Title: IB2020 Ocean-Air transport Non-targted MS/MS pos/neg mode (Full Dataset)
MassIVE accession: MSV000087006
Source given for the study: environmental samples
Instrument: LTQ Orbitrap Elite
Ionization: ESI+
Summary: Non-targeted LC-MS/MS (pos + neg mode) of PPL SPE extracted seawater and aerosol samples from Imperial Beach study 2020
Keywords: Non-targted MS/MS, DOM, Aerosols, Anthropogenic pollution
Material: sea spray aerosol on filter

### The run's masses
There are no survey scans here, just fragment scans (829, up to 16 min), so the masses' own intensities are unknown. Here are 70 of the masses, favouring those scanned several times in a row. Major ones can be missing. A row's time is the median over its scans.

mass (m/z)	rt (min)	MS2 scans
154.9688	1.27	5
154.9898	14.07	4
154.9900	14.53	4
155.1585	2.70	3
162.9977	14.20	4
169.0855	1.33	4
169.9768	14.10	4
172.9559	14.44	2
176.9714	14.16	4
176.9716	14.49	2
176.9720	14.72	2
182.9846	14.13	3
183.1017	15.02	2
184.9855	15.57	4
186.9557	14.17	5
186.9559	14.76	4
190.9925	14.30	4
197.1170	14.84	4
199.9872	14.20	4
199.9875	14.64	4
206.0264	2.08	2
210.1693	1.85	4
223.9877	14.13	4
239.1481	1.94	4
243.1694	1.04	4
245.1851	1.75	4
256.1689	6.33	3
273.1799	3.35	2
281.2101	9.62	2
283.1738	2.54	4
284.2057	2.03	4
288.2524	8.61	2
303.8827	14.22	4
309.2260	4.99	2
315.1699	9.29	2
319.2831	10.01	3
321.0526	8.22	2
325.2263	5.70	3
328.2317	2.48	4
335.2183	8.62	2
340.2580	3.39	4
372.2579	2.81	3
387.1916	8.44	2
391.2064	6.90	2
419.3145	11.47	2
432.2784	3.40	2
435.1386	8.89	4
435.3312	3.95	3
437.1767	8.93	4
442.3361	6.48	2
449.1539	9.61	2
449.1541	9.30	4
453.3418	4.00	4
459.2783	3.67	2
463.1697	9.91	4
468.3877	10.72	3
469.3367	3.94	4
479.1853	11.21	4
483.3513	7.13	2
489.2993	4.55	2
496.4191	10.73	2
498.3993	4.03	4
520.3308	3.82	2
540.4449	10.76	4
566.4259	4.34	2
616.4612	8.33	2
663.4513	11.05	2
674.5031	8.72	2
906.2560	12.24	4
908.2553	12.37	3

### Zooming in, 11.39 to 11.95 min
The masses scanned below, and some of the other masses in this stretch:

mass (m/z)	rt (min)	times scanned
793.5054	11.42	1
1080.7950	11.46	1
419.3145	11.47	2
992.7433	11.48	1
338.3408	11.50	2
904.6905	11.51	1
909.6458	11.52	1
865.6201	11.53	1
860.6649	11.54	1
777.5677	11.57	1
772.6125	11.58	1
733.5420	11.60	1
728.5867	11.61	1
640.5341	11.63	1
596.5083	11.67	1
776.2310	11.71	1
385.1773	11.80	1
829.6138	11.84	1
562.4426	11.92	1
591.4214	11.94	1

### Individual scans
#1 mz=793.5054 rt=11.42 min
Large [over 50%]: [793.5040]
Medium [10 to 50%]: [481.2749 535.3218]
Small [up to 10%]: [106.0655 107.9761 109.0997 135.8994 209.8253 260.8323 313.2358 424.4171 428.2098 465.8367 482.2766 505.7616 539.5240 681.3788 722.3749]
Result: Ion C42H74NaO12+, likely [M+Na]+ of C42H74O12; structure open. Another ion of the same compound would help confirm this. (p = 0.71).
Peak assignments: 793.5040: C42H74NaO12+ precursor; 681.3788: C34H58NaO12+; 535.3218: C28H48NaO8+; 481.2749: C24H42NaO8+; 313.2358: C18H33O4+; 109.0997: C8H13+

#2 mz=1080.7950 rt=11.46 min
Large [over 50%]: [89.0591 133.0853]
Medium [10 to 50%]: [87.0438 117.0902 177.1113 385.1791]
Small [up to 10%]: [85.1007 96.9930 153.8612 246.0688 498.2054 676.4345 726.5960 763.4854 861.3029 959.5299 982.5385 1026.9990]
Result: Ion C54H114NO19+, likely [M+NH4]+ of C54H110O19; structure open. (p = 0.82). Likely class: Organooxygen compounds.
Peak assignments: 385.1791: C26H25O3+; 177.1113: C8H17O4+; 133.0853: C6H13O3+; 117.0902: C6H13O2+; 89.0591: C4H9O2+; 87.0438: C4H7O2+; 85.1007: C6H13+
Chance of each structure for C54H110O19 [M+NH4]+: CCCCCCCCCCCCCCCCCCOCCOCCOCCOCCOCCOCCOCCOCCOCCOCCOCCOCCOCCOCCOCCOCCOCCOCCO (0.48); none of these (0.52)

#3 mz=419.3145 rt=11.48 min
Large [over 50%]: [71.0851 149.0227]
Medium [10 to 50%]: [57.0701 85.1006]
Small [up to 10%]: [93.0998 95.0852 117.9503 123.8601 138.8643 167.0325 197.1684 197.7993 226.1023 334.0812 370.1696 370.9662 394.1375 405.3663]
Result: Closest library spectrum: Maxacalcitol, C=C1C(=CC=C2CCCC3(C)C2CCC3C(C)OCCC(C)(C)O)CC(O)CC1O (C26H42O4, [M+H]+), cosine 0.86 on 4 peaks; too weak to name it. Candidate ion formulas, none certain: C26H43O4+ 0.65. If right, neutral C26H42O4, [M+H]+. Assuming C26H43O4+: fragment formulas: 167.0325 C8H7O4+, 149.0227 C8H5O3+, 85.1006 C6H13+, 71.0851 C5H11+, 57.0701 C4H9+.

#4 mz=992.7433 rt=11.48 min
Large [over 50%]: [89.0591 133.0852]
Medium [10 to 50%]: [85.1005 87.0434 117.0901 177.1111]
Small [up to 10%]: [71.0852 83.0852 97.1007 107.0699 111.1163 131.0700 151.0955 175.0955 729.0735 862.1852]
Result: [M+NH4]+ of C50H102O17; a weak lead is CCCCCCCCCCCCCCCCCCOCCOCCOCCOCCOCCOCCOCCOCCOCCOCCOCCOCCOCCOCCOCCOCCO or something close to it. (p = 0.52).
Peak assignments: 177.1111: C8H17O4+; 175.0955: C8H15O4+; 133.0852: C6H13O3+; 131.0700: C6H11O3+; 117.0901: C6H13O2+; 107.0699: C4H11O3+; 97.1007: C7H13+; 89.0591: C4H9O2+; 87.0434: C4H7O2+; 85.1005: C6H13+; 83.0852: C6H11+

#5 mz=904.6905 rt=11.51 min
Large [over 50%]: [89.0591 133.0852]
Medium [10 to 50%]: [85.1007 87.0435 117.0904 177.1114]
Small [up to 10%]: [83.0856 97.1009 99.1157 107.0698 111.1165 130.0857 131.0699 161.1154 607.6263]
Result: Ion C46H98NO15+, likely [M+NH4]+ of C46H94O15; structure open. (p = 0.88). Likely class: Organooxygen compounds.
Peak assignments: 177.1114: C8H17O4+; 133.0852: C6H13O3+; 117.0904: C6H13O2+; 107.0698: C4H11O3+; 97.1009: C7H13+; 89.0591: C4H9O2+; 87.0435: C4H7O2+; 85.1007: C6H13+; 83.0856: C6H11+
Chance of each structure for C46H94O15 [M+NH4]+: CCCCCCCCCCCCCCCCCCOCCOCCOCCOCCOCCOCCOCCOCCOCCOCCOCCOCCOCCOCCO (0.48); none of these (0.52)

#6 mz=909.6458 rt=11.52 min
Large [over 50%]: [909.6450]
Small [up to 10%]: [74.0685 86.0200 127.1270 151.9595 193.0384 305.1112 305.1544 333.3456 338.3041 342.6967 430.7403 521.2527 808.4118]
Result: Comes out with scan 5, and together they fit one molecule, C46H94O15, as [M+NH4]+ there and [M+Na]+ here. The ion is then C46H94NaO15+.

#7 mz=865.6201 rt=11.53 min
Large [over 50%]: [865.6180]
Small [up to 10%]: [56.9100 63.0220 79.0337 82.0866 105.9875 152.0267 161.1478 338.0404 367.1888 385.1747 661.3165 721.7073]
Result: The ion is C44H90NaO14+. Another ion of the same compound would help confirm this.

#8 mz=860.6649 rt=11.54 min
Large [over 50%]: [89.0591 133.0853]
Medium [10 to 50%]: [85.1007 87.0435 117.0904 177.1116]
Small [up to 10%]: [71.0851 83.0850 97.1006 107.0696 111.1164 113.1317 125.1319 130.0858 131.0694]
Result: [M+NH4]+ of C44H90O14; a weak lead is CCCCCCCCCCCCCCCCCCOCCOCCOCCOCCOCCOCCOCCOCCOCCOCCOCCOCCOCCO or something close to it. (p = 0.59). Likely class: Organooxygen compounds.
Peak assignments: 177.1116: C8H17O4+; 133.0853: C6H13O3+; 131.0694: C6H11O3+; 117.0904: C6H13O2+; 111.1164: C8H15+; 107.0696: C4H11O3+; 97.1006: C7H13+; 89.0591: C4H9O2+; 87.0435: C4H7O2+; 85.1007: C6H13+; 83.0850: C6H11+

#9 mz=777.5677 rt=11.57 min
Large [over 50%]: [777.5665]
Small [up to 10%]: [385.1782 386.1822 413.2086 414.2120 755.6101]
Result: The ion is C40H82NaO12+. Another ion of the same compound would help confirm this.

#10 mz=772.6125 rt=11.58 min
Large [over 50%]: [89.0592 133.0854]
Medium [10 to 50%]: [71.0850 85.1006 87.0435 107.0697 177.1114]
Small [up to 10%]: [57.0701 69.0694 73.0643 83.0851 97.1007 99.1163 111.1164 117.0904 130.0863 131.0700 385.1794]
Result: [M+NH4]+ of C40H82O12; a weak lead is CCCCCCCCCCCCCCCCCCOCCOCCOCCOCCOCCOCCOCCOCCOCCOCCOCCO or something close to it. (p = 0.57). Likely class: Organooxygen compounds.
Peak assignments: 177.1114: C8H17O4+; 133.0854: C6H13O3+; 131.0700: C6H11O3+; 117.0904: C6H13O2+; 111.1164: C8H15+; 107.0697: C4H11O3+; 97.1007: C7H13+; 89.0592: C4H9O2+; 87.0435: C4H7O2+; 85.1006: C6H13+; 83.0851: C6H11+; 73.0643: C4H9O+; 71.0850: C5H11+; 57.0701: C4H9+

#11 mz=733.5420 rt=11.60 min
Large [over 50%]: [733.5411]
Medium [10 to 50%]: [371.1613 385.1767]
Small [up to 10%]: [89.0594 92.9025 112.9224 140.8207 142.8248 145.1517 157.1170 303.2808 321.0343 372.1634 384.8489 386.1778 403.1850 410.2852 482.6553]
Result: The ion is C38H78NaO11+. Another ion of the same compound would help confirm this.

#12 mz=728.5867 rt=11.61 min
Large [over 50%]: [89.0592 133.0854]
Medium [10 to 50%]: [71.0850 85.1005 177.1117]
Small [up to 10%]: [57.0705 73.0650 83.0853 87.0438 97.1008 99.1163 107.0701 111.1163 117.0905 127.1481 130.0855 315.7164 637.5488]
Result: [M+NH4]+ of C38H78O11; a weak lead is CCCCCCCCCCCCCCCCCCOCCOCCOCCOCCOCCOCCOCCOCCOCCOCCO or something close to it. (p = 0.68). Likely class: Organooxygen compounds.
Peak assignments: 117.0905: C6H13O2+; 111.1163: C8H15+; 107.0701: C4H11O3+; 99.1163: C7H15+; 97.1008: C7H13+; 87.0438: C4H7O2+; 85.1005: C6H13+; 83.0853: C6H11+; 73.0650: C4H9O+; 71.0850: C5H11+; 57.0705: C4H9+

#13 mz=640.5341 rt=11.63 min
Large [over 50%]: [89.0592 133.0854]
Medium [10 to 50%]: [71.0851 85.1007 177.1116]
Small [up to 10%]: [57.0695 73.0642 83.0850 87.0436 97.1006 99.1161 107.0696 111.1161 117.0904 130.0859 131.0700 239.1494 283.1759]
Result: Ion C34H74NO9+, likely [M+NH4]+ of C34H70O9; structure open. (p = 0.95). Likely class: Organooxygen compounds.
Peak assignments: 117.0904: C6H13O2+; 111.1161: C8H15+; 107.0696: C4H11O3+; 97.1006: C7H13+; 87.0436: C4H7O2+; 85.1007: C6H13+; 83.0850: C6H11+; 73.0642: C4H9O+; 71.0851: C5H11+; 57.0695: C4H9+
Chance of each structure for C34H70O9 [M+NH4]+: CCCCCCCCCCCCCCCCCCOCCOCCOCCOCCOCCOCCOCCOCCO (0.54); none of these (0.46)

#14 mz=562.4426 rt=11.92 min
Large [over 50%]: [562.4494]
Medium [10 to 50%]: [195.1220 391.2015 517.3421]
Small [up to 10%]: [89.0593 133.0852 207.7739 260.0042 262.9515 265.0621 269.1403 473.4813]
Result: Fragments with one fitting formula: 133.0852 C6H13O3+, 89.0593 C4H9O2+. Commonly read as 133.0852 (polyethylene glycol unit), 89.0593 (polyethylene glycol unit), though other structures fit.

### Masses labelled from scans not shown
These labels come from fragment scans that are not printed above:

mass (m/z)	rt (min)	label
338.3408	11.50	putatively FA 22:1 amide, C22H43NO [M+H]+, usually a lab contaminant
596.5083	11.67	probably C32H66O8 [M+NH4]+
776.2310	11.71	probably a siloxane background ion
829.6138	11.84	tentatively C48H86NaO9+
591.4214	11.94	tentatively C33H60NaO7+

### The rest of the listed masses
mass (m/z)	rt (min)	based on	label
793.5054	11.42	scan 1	probably C42H74O12 [M+Na]+
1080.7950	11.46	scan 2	probably C54H110O19 [M+NH4]+
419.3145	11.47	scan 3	unknown
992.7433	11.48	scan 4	tentatively CCCCCCCCCCCCCCCCCCOCCOCCOCCOCCOCCOCCOCCOCCOCCOCCOCCOCCOCCOCCOCCOCCO or an isomer, C50H102O17 [M+NH4]+, usually a lab contaminant
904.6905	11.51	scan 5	probably C46H94O15 [M+NH4]+
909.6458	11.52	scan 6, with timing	probably [M+Na]+ of the molecule that gives 904.6905 (C46H94O15)
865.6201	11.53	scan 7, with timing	probably [M+Na]+ of the molecule that gives 860.6649 (C44H90O14), usually a lab contaminant
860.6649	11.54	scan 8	tentatively CCCCCCCCCCCCCCCCCCOCCOCCOCCOCCOCCOCCOCCOCCOCCOCCOCCOCCOCCO or an isomer, C44H90O14 [M+NH4]+, usually a lab contaminant
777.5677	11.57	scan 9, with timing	probably [M+Na]+ of the molecule that gives 772.6125 (C40H82O12), usually a lab contaminant
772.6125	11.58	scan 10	tentatively CCCCCCCCCCCCCCCCCCOCCOCCOCCOCCOCCOCCOCCOCCOCCOCCOCCO or an isomer, C40H82O12 [M+NH4]+, usually a lab contaminant
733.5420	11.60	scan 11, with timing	probably [M+Na]+ of the molecule that gives 728.5867 (C38H78O11), usually a lab contaminant
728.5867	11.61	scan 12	tentatively CCCCCCCCCCCCCCCCCCOCCOCCOCCOCCOCCOCCOCCOCCOCCOCCO or an isomer, C38H78O11 [M+NH4]+, usually a lab contaminant
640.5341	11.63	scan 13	probably C34H70O9 [M+NH4]+
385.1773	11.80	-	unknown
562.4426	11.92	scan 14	unknown

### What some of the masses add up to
- At 11.51 min, 2 masses probably come from one molecule, C46H94O15: 904.6905 [M+NH4]+ and 909.6458 [M+Na]+.
- At 11.54 min, 2 masses probably come from one molecule, tentatively CCCCCCCCCCCCCCCCCCOCCOCCOCCOCCOCCOCCOCCOCCOCCOCCOCCOCCOCCO or an isomer (C44H90O14), usually a lab contaminant: 860.6649 [M+NH4]+ and 865.6201 [M+Na]+.
- At 11.58 min, 2 masses probably come from one molecule, tentatively CCCCCCCCCCCCCCCCCCOCCOCCOCCOCCOCCOCCOCCOCCOCCOCCOCCO or an isomer (C40H82O12), usually a lab contaminant: 772.6125 [M+NH4]+ and 777.5677 [M+Na]+.
- At 11.61 min, 2 masses probably come from one molecule, tentatively CCCCCCCCCCCCCCCCCCOCCOCCOCCOCCOCCOCCOCCOCCOCCOCCO or an isomer (C38H78O11), usually a lab contaminant: 728.5867 [M+NH4]+ and 733.5420 [M+Na]+.